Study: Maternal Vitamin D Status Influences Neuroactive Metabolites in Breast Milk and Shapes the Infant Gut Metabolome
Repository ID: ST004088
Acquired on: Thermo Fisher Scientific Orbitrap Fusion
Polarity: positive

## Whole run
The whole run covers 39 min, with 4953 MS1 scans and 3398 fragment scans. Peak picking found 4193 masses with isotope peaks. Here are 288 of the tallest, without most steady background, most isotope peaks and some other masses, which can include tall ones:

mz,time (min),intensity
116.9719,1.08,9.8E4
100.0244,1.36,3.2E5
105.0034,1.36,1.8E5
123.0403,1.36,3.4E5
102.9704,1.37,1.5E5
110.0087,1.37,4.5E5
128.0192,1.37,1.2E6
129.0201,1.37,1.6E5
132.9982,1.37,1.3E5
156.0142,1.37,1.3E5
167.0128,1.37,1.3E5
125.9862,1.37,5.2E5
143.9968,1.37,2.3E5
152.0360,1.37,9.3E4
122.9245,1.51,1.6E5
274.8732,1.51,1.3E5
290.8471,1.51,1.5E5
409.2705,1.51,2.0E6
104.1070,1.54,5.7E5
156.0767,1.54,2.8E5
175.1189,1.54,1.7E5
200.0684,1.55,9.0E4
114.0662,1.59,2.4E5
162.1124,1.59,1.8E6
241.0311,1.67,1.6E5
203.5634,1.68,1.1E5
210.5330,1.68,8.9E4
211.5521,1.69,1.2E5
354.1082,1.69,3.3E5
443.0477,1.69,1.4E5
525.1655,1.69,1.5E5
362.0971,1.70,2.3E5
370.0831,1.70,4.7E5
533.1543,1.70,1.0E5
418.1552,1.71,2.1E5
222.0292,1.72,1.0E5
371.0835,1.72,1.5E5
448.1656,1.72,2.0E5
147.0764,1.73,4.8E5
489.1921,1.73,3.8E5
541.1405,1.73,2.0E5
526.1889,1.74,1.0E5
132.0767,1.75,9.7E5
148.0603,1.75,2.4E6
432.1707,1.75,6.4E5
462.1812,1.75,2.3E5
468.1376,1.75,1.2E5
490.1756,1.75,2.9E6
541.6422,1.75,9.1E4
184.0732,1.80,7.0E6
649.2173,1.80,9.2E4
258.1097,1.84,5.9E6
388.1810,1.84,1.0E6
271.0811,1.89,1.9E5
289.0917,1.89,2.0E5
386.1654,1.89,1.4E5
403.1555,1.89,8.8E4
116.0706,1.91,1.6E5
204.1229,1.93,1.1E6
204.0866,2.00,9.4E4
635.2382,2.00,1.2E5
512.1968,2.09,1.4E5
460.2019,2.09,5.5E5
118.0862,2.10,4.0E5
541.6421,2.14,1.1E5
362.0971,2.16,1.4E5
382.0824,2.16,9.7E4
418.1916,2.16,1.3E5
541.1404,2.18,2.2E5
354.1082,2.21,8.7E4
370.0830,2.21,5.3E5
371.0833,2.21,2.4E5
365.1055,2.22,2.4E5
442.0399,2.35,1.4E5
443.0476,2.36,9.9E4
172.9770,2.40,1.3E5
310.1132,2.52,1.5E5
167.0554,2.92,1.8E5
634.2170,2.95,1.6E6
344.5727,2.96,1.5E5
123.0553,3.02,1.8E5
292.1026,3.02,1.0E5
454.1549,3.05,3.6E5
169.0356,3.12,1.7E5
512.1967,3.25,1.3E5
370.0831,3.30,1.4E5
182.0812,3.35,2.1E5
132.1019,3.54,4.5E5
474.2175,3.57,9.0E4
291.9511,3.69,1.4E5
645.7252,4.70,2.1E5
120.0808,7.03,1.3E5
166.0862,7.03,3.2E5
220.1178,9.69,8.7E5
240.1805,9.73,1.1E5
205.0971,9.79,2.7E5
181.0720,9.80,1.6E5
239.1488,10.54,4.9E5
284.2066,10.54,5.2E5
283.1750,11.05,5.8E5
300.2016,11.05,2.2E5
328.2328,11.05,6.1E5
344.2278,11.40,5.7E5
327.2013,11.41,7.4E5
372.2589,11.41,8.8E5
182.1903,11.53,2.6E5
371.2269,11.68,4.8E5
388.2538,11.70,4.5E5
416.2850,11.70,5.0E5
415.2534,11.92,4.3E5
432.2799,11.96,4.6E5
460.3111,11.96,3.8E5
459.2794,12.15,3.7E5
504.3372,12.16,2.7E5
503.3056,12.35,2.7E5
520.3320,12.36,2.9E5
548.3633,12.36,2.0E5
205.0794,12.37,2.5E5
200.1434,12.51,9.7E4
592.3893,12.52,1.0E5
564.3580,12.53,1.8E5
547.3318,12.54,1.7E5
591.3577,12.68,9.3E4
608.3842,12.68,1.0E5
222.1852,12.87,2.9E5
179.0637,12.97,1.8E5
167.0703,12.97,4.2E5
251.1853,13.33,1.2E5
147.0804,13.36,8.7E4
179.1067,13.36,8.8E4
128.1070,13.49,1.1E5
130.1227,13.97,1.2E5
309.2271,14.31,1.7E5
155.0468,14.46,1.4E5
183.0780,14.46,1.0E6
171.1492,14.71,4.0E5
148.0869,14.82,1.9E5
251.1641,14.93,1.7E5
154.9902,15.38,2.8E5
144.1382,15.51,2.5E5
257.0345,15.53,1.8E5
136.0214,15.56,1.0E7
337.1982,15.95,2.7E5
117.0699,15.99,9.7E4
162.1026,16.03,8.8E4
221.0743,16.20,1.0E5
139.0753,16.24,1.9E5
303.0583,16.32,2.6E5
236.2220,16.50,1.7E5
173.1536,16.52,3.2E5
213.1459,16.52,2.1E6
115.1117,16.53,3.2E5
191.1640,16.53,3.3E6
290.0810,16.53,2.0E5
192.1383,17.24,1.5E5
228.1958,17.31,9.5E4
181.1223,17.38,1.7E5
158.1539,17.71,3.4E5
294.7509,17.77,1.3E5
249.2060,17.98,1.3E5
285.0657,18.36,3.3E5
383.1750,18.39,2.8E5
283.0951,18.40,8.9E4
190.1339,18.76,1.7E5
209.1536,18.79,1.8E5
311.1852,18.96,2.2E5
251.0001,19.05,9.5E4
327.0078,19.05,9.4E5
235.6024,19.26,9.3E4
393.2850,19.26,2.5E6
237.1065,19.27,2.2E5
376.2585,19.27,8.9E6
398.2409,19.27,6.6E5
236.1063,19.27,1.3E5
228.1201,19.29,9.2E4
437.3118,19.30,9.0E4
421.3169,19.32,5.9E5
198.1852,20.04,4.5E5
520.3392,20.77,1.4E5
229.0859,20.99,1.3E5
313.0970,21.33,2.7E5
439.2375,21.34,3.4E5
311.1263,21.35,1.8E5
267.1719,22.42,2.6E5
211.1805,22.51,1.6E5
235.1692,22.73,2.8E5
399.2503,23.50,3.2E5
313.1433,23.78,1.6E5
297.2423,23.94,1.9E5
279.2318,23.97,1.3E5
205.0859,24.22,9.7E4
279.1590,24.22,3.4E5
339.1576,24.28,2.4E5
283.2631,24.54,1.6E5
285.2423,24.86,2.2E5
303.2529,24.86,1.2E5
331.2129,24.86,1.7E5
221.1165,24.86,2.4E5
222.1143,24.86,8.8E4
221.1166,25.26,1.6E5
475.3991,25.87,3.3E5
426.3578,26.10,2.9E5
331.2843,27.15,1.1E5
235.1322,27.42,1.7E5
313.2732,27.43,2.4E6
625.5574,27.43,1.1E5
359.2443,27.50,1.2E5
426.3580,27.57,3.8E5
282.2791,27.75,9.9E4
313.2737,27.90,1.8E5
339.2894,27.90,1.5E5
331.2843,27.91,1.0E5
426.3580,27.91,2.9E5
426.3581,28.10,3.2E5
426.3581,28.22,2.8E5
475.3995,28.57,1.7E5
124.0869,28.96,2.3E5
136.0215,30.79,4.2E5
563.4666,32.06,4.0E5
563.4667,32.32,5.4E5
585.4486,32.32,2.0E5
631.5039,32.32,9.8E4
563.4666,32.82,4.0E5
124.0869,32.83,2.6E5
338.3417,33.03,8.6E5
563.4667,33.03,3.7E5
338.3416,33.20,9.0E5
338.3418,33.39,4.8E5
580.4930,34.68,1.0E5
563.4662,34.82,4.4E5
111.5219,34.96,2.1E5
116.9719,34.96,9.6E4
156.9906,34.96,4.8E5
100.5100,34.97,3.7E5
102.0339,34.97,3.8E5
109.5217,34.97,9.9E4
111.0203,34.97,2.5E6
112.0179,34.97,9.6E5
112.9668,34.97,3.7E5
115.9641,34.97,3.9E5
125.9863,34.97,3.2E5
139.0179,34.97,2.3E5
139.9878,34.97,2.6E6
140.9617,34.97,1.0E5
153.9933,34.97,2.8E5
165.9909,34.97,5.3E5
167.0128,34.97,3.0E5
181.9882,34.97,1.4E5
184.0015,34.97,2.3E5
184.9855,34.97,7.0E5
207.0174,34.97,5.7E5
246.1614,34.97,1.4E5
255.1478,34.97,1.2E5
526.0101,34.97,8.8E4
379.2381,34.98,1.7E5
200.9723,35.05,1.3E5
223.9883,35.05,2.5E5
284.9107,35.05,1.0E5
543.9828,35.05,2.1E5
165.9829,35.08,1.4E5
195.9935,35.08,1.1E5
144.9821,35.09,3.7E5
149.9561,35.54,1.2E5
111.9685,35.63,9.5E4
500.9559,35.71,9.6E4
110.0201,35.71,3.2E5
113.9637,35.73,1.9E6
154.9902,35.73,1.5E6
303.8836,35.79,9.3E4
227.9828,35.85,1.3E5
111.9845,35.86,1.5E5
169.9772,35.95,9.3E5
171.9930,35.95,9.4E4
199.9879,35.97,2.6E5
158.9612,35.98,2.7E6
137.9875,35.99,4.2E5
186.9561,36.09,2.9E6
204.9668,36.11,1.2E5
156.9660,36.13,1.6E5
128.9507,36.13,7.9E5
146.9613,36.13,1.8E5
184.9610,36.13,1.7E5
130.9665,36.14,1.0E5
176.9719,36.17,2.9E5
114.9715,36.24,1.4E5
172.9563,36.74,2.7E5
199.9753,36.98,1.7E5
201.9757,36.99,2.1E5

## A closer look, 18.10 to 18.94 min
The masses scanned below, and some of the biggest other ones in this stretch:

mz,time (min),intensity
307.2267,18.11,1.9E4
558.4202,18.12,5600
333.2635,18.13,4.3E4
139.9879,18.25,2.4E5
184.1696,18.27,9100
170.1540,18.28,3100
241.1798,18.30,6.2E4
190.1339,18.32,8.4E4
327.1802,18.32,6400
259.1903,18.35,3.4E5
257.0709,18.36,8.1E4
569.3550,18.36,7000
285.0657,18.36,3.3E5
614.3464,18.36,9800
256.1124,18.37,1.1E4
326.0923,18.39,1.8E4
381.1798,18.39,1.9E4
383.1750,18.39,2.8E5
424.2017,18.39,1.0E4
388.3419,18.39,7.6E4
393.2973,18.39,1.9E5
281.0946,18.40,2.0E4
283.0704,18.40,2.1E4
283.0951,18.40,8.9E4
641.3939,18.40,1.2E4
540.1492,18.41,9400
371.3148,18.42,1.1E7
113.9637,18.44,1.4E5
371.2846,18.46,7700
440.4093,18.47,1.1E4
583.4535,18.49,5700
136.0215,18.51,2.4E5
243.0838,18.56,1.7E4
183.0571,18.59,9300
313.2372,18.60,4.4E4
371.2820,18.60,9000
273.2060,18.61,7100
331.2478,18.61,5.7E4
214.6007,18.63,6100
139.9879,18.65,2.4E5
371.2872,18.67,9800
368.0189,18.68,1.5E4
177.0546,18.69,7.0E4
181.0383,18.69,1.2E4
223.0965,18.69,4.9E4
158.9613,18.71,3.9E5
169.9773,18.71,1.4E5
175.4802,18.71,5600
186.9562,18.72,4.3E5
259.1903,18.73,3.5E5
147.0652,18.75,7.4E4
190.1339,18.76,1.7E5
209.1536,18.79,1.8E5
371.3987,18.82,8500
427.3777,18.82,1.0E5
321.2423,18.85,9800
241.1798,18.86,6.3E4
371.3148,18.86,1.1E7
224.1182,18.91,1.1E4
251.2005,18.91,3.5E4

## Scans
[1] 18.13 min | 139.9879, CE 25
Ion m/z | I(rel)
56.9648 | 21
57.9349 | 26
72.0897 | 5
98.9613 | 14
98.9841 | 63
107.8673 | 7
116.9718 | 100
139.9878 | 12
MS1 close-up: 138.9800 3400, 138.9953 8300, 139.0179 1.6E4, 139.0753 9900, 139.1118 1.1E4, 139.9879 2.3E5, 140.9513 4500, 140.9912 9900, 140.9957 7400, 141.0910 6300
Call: Likely inorganic or metal-containing ion. (p = 0.80)

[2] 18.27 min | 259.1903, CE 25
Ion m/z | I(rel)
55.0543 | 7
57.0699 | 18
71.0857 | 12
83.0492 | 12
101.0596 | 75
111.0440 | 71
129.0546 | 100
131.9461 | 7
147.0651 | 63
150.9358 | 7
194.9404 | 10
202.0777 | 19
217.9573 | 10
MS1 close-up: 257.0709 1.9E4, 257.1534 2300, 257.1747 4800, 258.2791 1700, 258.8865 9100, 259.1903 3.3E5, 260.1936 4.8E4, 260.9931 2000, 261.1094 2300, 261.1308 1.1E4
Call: [M+H]+ of C14H26O4; probably Mono(2-ethylhexyl) adipate, CCCCC(CC)COC(=O)CCCCC(=O)O or a near isomer. (p = 0.82). Likely class: Fatty Acyls.
Peak assignments: m/z 147.0651 C6H11O4+; m/z 129.0546 C6H9O3+; m/z 111.0440 C6H7O2+; m/z 101.0596 C5H9O2+; m/z 83.0492 C5H7O+; m/z 71.0857 C5H11+; m/z 57.0699 C4H9+; m/z 55.0543 C4H7+
Ranked candidates for C14H26O4 [M+H]+: Mono(2-ethylhexyl) adipate, CCCCC(CC)COC(=O)CCCCC(=O)O, p=20%; Diisobutyl adipate, CC(C)COC(=O)CCCCC(=O)OCC(C)C, p=4%; other, p=76%

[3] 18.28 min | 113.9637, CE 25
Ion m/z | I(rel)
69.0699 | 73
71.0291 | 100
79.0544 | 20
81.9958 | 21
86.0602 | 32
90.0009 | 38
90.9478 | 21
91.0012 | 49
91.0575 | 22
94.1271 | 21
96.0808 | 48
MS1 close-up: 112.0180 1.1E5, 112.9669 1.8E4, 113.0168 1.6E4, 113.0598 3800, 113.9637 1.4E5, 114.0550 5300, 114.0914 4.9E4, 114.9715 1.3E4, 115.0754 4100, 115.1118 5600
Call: Unknown.

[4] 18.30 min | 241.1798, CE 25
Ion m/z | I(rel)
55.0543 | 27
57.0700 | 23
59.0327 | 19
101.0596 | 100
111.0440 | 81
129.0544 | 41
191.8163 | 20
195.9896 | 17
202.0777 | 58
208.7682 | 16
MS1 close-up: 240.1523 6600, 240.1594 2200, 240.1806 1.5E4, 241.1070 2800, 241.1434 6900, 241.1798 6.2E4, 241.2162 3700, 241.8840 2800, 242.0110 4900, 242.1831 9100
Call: Ion formula C14H25O3+; adduct and structure open. (p = 0.99).
Peak assignments: m/z 129.0544 C6H9O3+; m/z 111.0440 C6H7O2+; m/z 101.0596 C5H9O2+; m/z 57.0700 C4H9+; m/z 55.0543 C4H7+

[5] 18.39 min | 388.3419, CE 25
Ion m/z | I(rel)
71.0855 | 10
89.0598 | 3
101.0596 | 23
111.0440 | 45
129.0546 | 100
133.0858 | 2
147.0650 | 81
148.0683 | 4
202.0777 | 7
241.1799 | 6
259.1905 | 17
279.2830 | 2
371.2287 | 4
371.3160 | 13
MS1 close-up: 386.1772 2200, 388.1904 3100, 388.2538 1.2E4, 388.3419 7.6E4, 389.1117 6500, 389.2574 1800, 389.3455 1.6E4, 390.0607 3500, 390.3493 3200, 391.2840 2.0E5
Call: Di(2-ethylhexyl) adipate, CCCCC(CC)COC(=O)CCCCC(=O)OCC(CC)CCCC or a close isomer (C22H42O4, [M+NH4]+). (p = 0.93).
Peak assignments: m/z 371.3160 C22H43O4+ loss of NH3; m/z 259.1905 C14H27O4+; m/z 147.0650 C6H11O4+; m/z 129.0546 C6H9O3+; m/z 111.0440 C6H7O2+; m/z 101.0596 C5H9O2+; m/z 71.0855 C5H11+
Ranked candidates for C22H42O4 [M+NH4]+: Di(2-ethylhexyl) adipate, CCCCC(CC)COC(=O)CCCCC(=O)OCC(CC)CCCC, p=46%; other, p=54%

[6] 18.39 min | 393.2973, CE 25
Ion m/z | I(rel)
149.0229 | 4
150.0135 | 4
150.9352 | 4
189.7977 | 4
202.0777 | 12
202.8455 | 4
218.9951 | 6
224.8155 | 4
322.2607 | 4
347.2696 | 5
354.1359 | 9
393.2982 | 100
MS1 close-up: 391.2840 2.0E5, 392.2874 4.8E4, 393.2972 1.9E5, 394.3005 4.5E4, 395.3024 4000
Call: Ion formula C22H42NaO4+; adduct and structure open. Another ion of the same compound would help confirm this.

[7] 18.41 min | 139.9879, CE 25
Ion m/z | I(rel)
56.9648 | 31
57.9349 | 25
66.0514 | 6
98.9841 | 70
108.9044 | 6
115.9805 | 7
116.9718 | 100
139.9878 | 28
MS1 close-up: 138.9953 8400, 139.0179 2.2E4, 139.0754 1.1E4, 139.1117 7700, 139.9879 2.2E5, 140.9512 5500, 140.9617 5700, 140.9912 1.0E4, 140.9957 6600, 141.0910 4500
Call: Likely inorganic or metal-containing ion. (p = 0.80)

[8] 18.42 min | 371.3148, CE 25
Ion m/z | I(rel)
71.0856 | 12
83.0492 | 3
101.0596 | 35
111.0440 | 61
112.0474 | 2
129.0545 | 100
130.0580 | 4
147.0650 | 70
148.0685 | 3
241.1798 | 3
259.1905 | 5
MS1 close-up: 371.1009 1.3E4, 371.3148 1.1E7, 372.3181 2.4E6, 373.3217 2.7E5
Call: Level 2: Di(2-ethylhexyl) adipate | C22H42O4 | [M+H]+ | CCCCC(CC)COC(=O)CCCCC(=O)OCC(CC)CCCC Regioisomers cannot be ruled out by MS2. Belongs to Lipids and lipid-like molecules / Fatty Acyls.
Peak assignments: m/z 259.1905 C14H27O4+ (*OC(=O)CCCCC(=O)OCC(CC)CCCC); m/z 241.1798 C14H25O3+ (*C(=O)CCCCC(=O)OCC(CC)CCCC); m/z 147.0650 C6H11O4+; m/z 129.0545 C6H9O3+; m/z 111.0440 C6H7O2+; m/z 101.0596 C5H9O2+; m/z 83.0492 C5H7O+; m/z 71.0856 C5H11+

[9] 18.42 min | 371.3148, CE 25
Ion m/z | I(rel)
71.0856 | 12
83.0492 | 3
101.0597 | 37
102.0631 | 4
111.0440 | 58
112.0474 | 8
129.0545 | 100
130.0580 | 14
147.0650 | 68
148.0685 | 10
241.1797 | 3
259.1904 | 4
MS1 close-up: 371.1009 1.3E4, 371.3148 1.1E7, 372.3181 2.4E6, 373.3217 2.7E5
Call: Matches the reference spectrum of Di(2-ethylhexyl) adipate. Formula C22H42O4, ion [M+H]+, structure C(CCCC(=O)OCC(CC)CCCC)C(=O)OCC(CC)CCCC. Stereochemistry is not determined.
Peak assignments: m/z 259.1904 C14H27O4+ (*OC(=O)CCCCC(=O)OCC(CC)CCCC); m/z 241.1797 C14H25O3+ (*C(=O)CCCCC(=O)OCC(CC)CCCC); m/z 147.0650 C6H11O4+; m/z 129.0545 C6H9O3+; m/z 111.0440 C6H7O2+; m/z 101.0597 C5H9O2+; m/z 83.0492 C5H7O+; m/z 71.0856 C5H11+

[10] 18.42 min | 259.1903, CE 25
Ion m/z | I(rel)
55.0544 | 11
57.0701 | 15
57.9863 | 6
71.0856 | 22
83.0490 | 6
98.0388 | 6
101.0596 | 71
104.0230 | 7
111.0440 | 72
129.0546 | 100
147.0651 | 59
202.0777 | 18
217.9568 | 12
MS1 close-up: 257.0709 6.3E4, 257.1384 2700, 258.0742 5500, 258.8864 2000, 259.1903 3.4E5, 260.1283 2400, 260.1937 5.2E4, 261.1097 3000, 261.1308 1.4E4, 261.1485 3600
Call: Ion formula C14H27O4+; adduct and structure open. (p = 1.00). Likely class: Fatty Acyls.
Peak assignments: m/z 147.0651 C6H11O4+; m/z 129.0546 C6H9O3+; m/z 111.0440 C6H7O2+; m/z 101.0596 C5H9O2+; m/z 83.0490 C5H7O+; m/z 71.0856 C5H11+; m/z 57.0701 C4H9+; m/z 55.0544 C4H7+

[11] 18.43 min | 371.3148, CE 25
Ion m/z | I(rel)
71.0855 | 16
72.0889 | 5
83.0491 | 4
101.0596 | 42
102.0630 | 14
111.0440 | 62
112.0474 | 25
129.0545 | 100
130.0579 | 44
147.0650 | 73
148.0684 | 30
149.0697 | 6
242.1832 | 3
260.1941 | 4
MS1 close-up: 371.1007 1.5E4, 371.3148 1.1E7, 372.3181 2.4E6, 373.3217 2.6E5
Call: Level 3: C22H42O4 | [M+H]+ | Di(2-ethylhexyl) adipate or isomer | CCCCC(CC)COC(=O)CCCCC(=O)OCC(CC)CCCC.
Peak assignments: m/z 147.0650 C6H11O4+; m/z 129.0545 C6H9O3+; m/z 111.0440 C6H7O2+; m/z 101.0596 C5H9O2+; m/z 83.0491 C5H7O+; m/z 71.0855 C5H11+

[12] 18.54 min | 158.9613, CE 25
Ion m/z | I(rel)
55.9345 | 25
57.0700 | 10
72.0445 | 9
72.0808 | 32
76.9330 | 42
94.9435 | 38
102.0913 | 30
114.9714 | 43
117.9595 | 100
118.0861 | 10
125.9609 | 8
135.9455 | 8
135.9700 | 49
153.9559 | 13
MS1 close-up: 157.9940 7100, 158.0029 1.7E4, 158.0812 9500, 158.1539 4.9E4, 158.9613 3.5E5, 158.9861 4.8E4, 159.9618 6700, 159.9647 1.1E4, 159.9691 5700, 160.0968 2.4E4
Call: Likely salt cluster ion. (p = 0.80)

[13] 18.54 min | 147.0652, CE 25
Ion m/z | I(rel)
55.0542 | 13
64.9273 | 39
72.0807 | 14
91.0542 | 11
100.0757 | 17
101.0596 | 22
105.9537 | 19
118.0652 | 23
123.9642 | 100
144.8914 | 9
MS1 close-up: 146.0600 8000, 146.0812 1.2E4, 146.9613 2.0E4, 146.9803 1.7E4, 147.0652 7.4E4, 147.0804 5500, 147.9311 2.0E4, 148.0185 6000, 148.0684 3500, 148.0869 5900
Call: Ion formula C6H11O4+; adduct and structure open. Much of the strong signal is not assigned to this ion.

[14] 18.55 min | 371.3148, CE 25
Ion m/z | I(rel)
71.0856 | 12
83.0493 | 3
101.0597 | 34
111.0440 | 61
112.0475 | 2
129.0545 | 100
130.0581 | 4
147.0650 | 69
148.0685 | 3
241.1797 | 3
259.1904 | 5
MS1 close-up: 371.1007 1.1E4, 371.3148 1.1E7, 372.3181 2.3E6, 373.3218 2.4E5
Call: [M+H]+, C22H42O4, CCCCC(CC)COC(=O)CCCCC(=O)OCC(CC)CCCC, Di(2-ethylhexyl) adipate [level 2]. Class: Lipids and lipid-like molecules / Fatty Acyls.
Peak assignments: m/z 259.1904 C14H27O4+ (*OC(=O)CCCCC(=O)OCC(CC)CCCC); m/z 241.1797 C14H25O3+ (*C(=O)CCCCC(=O)OCC(CC)CCCC); m/z 147.0650 C6H11O4+; m/z 129.0545 C6H9O3+; m/z 111.0440 C6H7O2+; m/z 101.0597 C5H9O2+; m/z 83.0493 C5H7O+; m/z 71.0856 C5H11+

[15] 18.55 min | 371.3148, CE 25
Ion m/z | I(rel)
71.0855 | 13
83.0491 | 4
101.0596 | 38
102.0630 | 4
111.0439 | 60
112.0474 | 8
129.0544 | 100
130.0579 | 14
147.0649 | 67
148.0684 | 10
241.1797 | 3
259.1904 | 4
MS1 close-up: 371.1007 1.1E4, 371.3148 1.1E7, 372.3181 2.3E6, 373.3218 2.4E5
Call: Putatively Di(2-ethylhexyl) adipate (C22H42O4, [M+H]+): CCCCC(CC)COC(=O)CCCCC(=O)OCC(CC)CCCC No standard was run, so an isomer is possible. Compound class: Fatty Acyls.
Peak assignments: m/z 259.1904 C14H27O4+ (*OC(=O)CCCCC(=O)OCC(CC)CCCC); m/z 241.1797 C14H25O3+ (*C(=O)CCCCC(=O)OCC(CC)CCCC); m/z 147.0649 C6H11O4+; m/z 129.0544 C6H9O3+; m/z 111.0439 C6H7O2+; m/z 101.0596 C5H9O2+; m/z 83.0491 C5H7O+; m/z 71.0855 C5H11+

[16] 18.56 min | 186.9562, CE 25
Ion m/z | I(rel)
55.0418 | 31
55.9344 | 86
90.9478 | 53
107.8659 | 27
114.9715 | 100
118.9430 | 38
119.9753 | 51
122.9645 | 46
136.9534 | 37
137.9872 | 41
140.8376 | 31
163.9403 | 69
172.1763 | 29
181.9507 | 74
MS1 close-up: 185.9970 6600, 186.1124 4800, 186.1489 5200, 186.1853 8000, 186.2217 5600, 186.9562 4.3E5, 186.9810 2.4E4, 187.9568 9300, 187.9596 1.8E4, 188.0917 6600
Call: Likely inorganic or metal-containing ion. (p = 0.65)

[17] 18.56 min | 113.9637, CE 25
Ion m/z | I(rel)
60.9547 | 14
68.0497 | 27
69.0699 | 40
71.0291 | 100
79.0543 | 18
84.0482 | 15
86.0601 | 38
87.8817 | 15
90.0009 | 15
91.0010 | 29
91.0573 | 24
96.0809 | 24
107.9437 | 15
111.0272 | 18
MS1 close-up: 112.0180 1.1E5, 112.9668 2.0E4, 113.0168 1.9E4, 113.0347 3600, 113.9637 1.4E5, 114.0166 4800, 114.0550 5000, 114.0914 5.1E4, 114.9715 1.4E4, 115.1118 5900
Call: Not annotated.

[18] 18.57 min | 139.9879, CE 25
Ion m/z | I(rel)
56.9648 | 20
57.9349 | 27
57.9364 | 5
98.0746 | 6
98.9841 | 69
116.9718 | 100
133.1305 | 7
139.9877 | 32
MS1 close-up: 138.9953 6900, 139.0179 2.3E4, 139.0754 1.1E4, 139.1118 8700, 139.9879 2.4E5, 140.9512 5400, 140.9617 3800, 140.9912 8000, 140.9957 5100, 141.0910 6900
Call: Likely inorganic or metal-containing ion. (p = 0.80)

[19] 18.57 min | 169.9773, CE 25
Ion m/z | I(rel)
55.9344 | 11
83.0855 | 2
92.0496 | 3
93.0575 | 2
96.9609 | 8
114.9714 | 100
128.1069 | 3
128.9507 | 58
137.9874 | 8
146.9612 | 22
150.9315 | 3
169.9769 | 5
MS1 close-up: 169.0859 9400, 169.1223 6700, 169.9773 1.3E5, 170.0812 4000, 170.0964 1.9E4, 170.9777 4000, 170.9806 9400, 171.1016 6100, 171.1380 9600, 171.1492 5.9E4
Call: Likely inorganic or metal-containing ion. (p = 0.80)

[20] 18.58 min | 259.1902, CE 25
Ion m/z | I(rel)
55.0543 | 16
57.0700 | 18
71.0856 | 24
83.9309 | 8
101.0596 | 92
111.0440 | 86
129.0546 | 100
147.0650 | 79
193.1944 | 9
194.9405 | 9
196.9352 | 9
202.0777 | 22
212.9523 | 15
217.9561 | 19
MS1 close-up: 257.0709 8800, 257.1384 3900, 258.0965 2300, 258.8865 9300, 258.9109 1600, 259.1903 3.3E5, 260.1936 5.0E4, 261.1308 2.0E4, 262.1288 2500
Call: [M+H]+ of C14H26O4; probably Mono(2-ethylhexyl) adipate, CCCCC(CC)COC(=O)CCCCC(=O)O or a near isomer. (p = 0.81). Likely class: Fatty Acyls.
Peak assignments: m/z 147.0650 C6H11O4+; m/z 129.0546 C6H9O3+; m/z 111.0440 C6H7O2+; m/z 101.0596 C5H9O2+; m/z 71.0856 C5H11+; m/z 57.0700 C4H9+; m/z 55.0543 C4H7+
Ranked candidates for C14H26O4 [M+H]+: Mono(2-ethylhexyl) adipate, CCCCC(CC)COC(=O)CCCCC(=O)O, p=20%; Diisobutyl adipate, CC(C)COC(=O)CCCCC(=O)OCC(C)C, p=4%; other, p=76%

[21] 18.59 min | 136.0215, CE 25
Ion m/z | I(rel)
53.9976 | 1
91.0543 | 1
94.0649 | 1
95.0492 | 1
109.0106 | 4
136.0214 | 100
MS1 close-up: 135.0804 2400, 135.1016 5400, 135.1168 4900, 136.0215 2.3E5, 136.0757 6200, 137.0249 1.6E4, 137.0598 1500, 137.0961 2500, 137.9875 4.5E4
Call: Ion formula C7H6NS+; adduct and structure open. (p = 0.97).
Peak assignments: m/z 136.0214 precursor; m/z 109.0106 C6H5S+ loss of HCN

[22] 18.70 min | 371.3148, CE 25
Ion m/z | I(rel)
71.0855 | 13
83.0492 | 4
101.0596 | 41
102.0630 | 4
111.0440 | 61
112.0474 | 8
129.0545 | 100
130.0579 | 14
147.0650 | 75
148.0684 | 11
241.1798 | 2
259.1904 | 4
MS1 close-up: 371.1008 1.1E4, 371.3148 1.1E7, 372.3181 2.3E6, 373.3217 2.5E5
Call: C22H42O4, seen as [M+H]+. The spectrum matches Di(2-ethylhexyl) adipate, CCCCC(CC)COC(=O)CCCCC(=O)OCC(CC)CCCC (MSI level 2). Belongs to Fatty Acyls.
Peak assignments: m/z 259.1904 C14H27O4+ (*OC(=O)CCCCC(=O)OCC(CC)CCCC); m/z 241.1798 C14H25O3+ (*C(=O)CCCCC(=O)OCC(CC)CCCC); m/z 147.0650 C6H11O4+; m/z 129.0545 C6H9O3+; m/z 111.0440 C6H7O2+; m/z 101.0596 C5H9O2+; m/z 83.0492 C5H7O+; m/z 71.0855 C5H11+

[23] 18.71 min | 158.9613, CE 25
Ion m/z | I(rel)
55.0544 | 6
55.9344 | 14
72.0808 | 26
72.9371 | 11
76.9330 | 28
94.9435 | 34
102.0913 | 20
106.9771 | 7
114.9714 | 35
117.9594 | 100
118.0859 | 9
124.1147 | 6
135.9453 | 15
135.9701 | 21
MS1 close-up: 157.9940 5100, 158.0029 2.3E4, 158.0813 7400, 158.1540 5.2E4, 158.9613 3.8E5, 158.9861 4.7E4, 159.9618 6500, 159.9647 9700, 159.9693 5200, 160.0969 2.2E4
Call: Likely salt cluster ion. (p = 0.80)

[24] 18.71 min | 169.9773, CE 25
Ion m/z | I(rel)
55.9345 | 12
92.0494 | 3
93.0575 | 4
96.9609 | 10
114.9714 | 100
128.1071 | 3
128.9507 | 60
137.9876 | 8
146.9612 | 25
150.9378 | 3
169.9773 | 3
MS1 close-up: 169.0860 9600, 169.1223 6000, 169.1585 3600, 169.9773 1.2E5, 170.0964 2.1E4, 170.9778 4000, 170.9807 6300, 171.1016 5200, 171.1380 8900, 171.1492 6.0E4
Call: Likely inorganic or metal-containing ion. (p = 0.80)

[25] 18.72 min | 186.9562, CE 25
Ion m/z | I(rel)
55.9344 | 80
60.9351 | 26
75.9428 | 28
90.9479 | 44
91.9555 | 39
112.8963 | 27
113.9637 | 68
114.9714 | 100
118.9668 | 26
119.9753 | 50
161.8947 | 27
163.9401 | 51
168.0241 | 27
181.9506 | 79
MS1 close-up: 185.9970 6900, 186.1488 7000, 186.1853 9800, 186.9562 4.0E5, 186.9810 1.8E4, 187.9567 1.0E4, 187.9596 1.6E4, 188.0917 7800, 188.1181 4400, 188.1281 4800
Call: Likely inorganic or metal-containing ion. (p = 0.80)

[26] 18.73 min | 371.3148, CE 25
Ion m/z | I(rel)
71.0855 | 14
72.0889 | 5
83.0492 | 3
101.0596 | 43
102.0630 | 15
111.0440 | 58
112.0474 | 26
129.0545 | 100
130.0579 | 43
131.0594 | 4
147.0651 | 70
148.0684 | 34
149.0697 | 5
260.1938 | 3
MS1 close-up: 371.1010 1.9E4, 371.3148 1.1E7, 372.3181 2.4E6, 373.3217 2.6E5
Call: Tentative: Di(2-ethylhexyl) adipate (C22H42O4, [M+H]+), C(CCCC(=O)OCC(CC)CCCC)C(=O)OCC(CC)CCCC, or a close isomer. Compound class: Lipids and lipid-like molecules > Fatty Acyls.
Peak assignments: m/z 147.0651 C6H11O4+; m/z 129.0545 C6H9O3+; m/z 111.0440 C6H7O2+; m/z 101.0596 C5H9O2+; m/z 83.0492 C5H7O+; m/z 71.0855 C5H11+

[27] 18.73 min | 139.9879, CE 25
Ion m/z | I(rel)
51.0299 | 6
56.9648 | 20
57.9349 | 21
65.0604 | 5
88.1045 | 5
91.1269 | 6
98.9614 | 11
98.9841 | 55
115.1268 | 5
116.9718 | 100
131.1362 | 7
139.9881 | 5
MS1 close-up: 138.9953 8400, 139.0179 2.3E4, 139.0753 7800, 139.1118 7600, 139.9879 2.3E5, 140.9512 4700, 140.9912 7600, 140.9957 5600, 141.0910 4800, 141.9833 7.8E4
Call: Likely inorganic or metal-containing ion. (p = 0.80)

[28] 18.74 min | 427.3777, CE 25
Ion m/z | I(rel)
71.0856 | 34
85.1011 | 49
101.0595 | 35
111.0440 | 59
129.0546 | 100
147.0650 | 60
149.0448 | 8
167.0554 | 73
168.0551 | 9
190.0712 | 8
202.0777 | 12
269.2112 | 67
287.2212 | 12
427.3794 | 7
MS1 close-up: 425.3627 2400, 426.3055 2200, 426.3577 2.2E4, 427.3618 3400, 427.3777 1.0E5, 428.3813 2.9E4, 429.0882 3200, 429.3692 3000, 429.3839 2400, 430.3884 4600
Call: C26H51O4+; most likely C26H50O4 as [M+H]+. No structure assigned. (p = 0.99).
Peak assignments: m/z 427.3794 precursor; m/z 287.2212 C16H31O4+; m/z 269.2112 C16H29O3+; m/z 147.0650 C6H11O4+; m/z 129.0546 C6H9O3+; m/z 111.0440 C6H7O2+; m/z 101.0595 C5H9O2+; m/z 85.1011 C6H13+; m/z 71.0856 C5H11+
Ranked candidates for C26H50O4 [M+H]+: bis(8-methylnonyl) hexanedioate, CC(C)CCCCCCCOC(=O)CCCCC(=O)OCCCCCCCC(C)C, p=21%; didecyl hexanedioate, CCCCCCCCCCOC(=O)CCCCC(=O)OCCCCCCCCCC, p=5%; CC(C)CCCC(C)CCOC(=O)CCCCC(=O)OCCC(C)CCCC(C)C (in silico), p=4%; bis(5-methyl-2-propan-2-ylhexyl) hexanedioate, CC(C)CCC(COC(=O)CCCCC(=O)OCC(CCC(C)C)C(C)C)C(C)C, p=4%; bis(2-ethyloctyl) hexanedioate, CCCCCCC(CC)COC(=O)CCCCC(=O)OCC(CC)CCCCCC, p=4%; other, p=62%

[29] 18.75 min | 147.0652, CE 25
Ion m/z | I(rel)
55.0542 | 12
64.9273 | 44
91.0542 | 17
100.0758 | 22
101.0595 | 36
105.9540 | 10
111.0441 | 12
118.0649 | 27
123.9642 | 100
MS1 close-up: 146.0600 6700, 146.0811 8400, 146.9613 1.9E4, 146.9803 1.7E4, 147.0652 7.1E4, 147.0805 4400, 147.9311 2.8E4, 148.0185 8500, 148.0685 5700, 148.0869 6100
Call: Ion formula C6H11O4+; adduct and structure open. Much of the strong signal is not assigned to this ion.

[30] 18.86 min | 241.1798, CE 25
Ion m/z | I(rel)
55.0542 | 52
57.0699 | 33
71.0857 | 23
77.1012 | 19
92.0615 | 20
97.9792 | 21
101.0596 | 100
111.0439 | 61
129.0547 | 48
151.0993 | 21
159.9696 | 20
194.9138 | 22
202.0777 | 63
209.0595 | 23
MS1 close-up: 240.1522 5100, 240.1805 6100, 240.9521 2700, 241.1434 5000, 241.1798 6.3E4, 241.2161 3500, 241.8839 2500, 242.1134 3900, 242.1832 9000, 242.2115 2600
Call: Ion formula C14H25O3+; adduct and structure open. (p = 0.99).
Peak assignments: m/z 129.0547 C6H9O3+; m/z 111.0439 C6H7O2+; m/z 101.0596 C5H9O2+; m/z 92.0615 C7H8+•; m/z 71.0857 C5H11+; m/z 57.0699 C4H9+; m/z 55.0542 C4H7+

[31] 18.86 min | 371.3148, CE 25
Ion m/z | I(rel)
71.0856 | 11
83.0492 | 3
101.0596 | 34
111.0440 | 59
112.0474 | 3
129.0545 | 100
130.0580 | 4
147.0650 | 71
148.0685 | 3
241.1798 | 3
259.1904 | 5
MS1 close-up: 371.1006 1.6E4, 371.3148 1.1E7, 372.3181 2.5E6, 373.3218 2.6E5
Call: Level 2: Di(2-ethylhexyl) adipate | C22H42O4 | [M+H]+ | CCCCC(CC)COC(=O)CCCCC(=O)OCC(CC)CCCC.
Peak assignments: m/z 259.1904 C14H27O4+ (*OC(=O)CCCCC(=O)OCC(CC)CCCC); m/z 241.1798 C14H25O3+ (*C(=O)CCCCC(=O)OCC(CC)CCCC); m/z 147.0650 C6H11O4+; m/z 129.0545 C6H9O3+; m/z 111.0440 C6H7O2+; m/z 101.0596 C5H9O2+; m/z 83.0492 C5H7O+; m/z 71.0856 C5H11+

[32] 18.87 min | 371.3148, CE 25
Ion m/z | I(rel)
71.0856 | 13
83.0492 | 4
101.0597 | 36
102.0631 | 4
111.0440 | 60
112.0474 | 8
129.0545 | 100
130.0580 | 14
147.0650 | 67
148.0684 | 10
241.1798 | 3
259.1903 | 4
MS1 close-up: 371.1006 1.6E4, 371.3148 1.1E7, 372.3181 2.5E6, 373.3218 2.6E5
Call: [M+H]+ of Di(2-ethylhexyl) adipate (C22H42O4); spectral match. C(CCC)C(CC)COC(=O)CCCCC(=O)OCC(CC)CCCC.
Peak assignments: m/z 259.1903 C14H27O4+ (*OC(=O)CCCCC(=O)OCC(CC)CCCC); m/z 241.1798 C14H25O3+ (*C(=O)CCCCC(=O)OCC(CC)CCCC); m/z 147.0650 C6H11O4+; m/z 129.0545 C6H9O3+; m/z 111.0440 C6H7O2+; m/z 101.0597 C5H9O2+; m/z 83.0492 C5H7O+; m/z 71.0856 C5H11+

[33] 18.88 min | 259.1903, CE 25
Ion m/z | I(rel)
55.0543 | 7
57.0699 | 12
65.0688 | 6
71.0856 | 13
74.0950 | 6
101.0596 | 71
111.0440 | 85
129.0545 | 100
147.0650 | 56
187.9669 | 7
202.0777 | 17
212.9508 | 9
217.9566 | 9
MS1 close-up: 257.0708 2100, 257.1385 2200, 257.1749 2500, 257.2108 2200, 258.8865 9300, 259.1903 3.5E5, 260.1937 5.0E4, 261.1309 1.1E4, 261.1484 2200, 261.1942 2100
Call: Ion formula C14H27O4+; adduct and structure open. (p = 1.00).
Peak assignments: m/z 147.0650 C6H11O4+; m/z 129.0545 C6H9O3+; m/z 111.0440 C6H7O2+; m/z 101.0596 C5H9O2+; m/z 71.0856 C5H11+; m/z 57.0699 C4H9+; m/z 55.0543 C4H7+

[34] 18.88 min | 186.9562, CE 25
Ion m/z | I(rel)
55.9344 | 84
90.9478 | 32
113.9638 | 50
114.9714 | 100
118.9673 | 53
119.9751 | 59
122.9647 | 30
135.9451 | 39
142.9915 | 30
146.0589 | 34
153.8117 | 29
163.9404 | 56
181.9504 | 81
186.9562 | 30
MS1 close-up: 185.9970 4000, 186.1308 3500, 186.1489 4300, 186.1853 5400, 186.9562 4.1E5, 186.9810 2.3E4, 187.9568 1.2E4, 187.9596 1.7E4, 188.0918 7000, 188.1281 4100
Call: Likely inorganic or metal-containing ion. (p = 0.80)

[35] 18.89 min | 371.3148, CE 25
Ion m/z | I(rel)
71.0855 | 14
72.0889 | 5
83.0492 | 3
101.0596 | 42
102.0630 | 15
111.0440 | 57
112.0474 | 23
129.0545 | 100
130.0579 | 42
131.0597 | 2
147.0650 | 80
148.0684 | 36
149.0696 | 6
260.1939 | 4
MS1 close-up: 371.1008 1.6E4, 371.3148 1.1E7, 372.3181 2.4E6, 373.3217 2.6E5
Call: Tentative: Di(2-ethylhexyl) adipate (C22H42O4, [M+H]+), C(CCC)C(CC)COC(=O)CCCCC(=O)OCC(CC)CCCC, or a close isomer.
Peak assignments: m/z 147.0650 C6H11O4+; m/z 129.0545 C6H9O3+; m/z 111.0440 C6H7O2+; m/z 101.0596 C5H9O2+; m/z 83.0492 C5H7O+; m/z 71.0855 C5H11+

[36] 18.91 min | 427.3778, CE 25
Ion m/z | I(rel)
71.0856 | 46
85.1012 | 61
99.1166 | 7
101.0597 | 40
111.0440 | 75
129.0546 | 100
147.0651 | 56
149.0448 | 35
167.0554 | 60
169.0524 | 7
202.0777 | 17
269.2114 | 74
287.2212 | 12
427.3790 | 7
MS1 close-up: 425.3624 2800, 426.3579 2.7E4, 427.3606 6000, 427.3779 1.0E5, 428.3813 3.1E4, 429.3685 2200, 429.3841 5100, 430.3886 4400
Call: C26H51O4+; most likely C26H50O4 as [M+H]+. No structure assigned. (p = 0.99). Likely class: Fatty Acyls.
Peak assignments: m/z 427.3790 precursor; m/z 287.2212 C16H31O4+; m/z 269.2114 C16H29O3+; m/z 147.0651 C6H11O4+; m/z 129.0546 C6H9O3+; m/z 111.0440 C6H7O2+; m/z 101.0597 C5H9O2+; m/z 99.1166 C7H15+; m/z 85.1012 C6H13+; m/z 71.0856 C5H11+
Ranked candidates for C26H50O4 [M+H]+: bis(8-methylnonyl) hexanedioate, CC(C)CCCCCCCOC(=O)CCCCC(=O)OCCCCCCCC(C)C, p=21%; didecyl hexanedioate, CCCCCCCCCCOC(=O)CCCCC(=O)OCCCCCCCCCC, p=5%; CC(C)CCCC(C)CCOC(=O)CCCCC(=O)OCCC(C)CCCC(C)C (in silico), p=4%; bis(5-methyl-2-propan-2-ylhexyl) hexanedioate, CC(C)CCC(COC(=O)CCCCC(=O)OCC(CCC(C)C)C(C)C)C(C)C, p=4%; bis(2-ethyloctyl) hexanedioate, CCCCCCC(CC)COC(=O)CCCCC(=O)OCC(CC)CCCCCC, p=4%; other, p=62%

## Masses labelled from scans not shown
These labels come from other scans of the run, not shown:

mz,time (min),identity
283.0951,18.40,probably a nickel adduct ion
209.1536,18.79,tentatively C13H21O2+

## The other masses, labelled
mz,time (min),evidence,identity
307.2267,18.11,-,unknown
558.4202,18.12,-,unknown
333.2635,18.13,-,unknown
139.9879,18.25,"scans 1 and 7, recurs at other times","probably an inorganic or metal-containing ion (perhaps background, or a peak's tail)"
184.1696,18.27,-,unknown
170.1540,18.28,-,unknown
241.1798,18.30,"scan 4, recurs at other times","C14H25O3+ (perhaps background, or a peak's tail)"
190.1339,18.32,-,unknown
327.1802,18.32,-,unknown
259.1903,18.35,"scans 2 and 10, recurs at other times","likely Mono(2-ethylhexyl) adipate or an isomer, C14H26O4 [M+H]+, usually a lab contaminant (perhaps background, or a peak's tail)"
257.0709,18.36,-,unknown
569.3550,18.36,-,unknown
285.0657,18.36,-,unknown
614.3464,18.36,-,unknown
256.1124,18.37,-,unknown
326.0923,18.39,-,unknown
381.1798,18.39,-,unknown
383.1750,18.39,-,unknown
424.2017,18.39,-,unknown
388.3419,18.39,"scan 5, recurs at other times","Di(2-ethylhexyl) adipate or an isomer, C22H42O4 [M+NH4]+, usually a lab contaminant (perhaps background, or a peak's tail)"
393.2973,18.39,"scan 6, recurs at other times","probably C22H42NaO4+ (perhaps background, or a peak's tail)"
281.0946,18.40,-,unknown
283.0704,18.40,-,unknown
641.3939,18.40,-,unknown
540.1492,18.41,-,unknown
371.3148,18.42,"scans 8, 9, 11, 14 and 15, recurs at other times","putatively Di(2-ethylhexyl) adipate, C22H42O4 [M+H]+, usually a lab contaminant (perhaps background, or a peak's tail)"
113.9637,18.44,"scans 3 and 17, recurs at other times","unknown (perhaps background, or a peak's tail)"
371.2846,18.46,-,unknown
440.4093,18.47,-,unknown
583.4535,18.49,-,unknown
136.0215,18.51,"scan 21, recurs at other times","C7H6NS+ (perhaps background, or a peak's tail)"
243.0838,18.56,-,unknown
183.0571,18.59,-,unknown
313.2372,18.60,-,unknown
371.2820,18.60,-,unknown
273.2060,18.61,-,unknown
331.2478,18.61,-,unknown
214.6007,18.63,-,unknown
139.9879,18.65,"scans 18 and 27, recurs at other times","probably an inorganic or metal-containing ion (perhaps background, or a peak's tail)"
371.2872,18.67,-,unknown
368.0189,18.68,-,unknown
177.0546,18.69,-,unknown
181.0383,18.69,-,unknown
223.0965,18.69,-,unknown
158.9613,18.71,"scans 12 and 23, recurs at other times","probably a salt cluster ion (perhaps background, or a peak's tail)"
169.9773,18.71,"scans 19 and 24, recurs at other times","probably an inorganic or metal-containing ion (perhaps background, or a peak's tail)"
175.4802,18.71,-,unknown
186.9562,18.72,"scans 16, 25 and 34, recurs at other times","probably an inorganic or metal-containing ion (perhaps background, or a peak's tail)"
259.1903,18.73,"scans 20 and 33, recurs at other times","likely Mono(2-ethylhexyl) adipate or an isomer, C14H26O4 [M+H]+, usually a lab contaminant (perhaps background, or a peak's tail)"
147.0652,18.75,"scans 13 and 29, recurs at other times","probably C6H11O4+ (the spectrum may be mixed) (perhaps background, or a peak's tail)"
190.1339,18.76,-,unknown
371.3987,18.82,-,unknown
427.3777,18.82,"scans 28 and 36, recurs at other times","probably C26H50O4 [M+H]+ (perhaps background, or a peak's tail)"
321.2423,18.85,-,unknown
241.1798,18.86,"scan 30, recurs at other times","C14H25O3+ (perhaps background, or a peak's tail)"
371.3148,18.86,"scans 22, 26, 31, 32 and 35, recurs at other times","putatively Di(2-ethylhexyl) adipate, C22H42O4 [M+H]+, usually a lab contaminant (perhaps background, or a peak's tail)"
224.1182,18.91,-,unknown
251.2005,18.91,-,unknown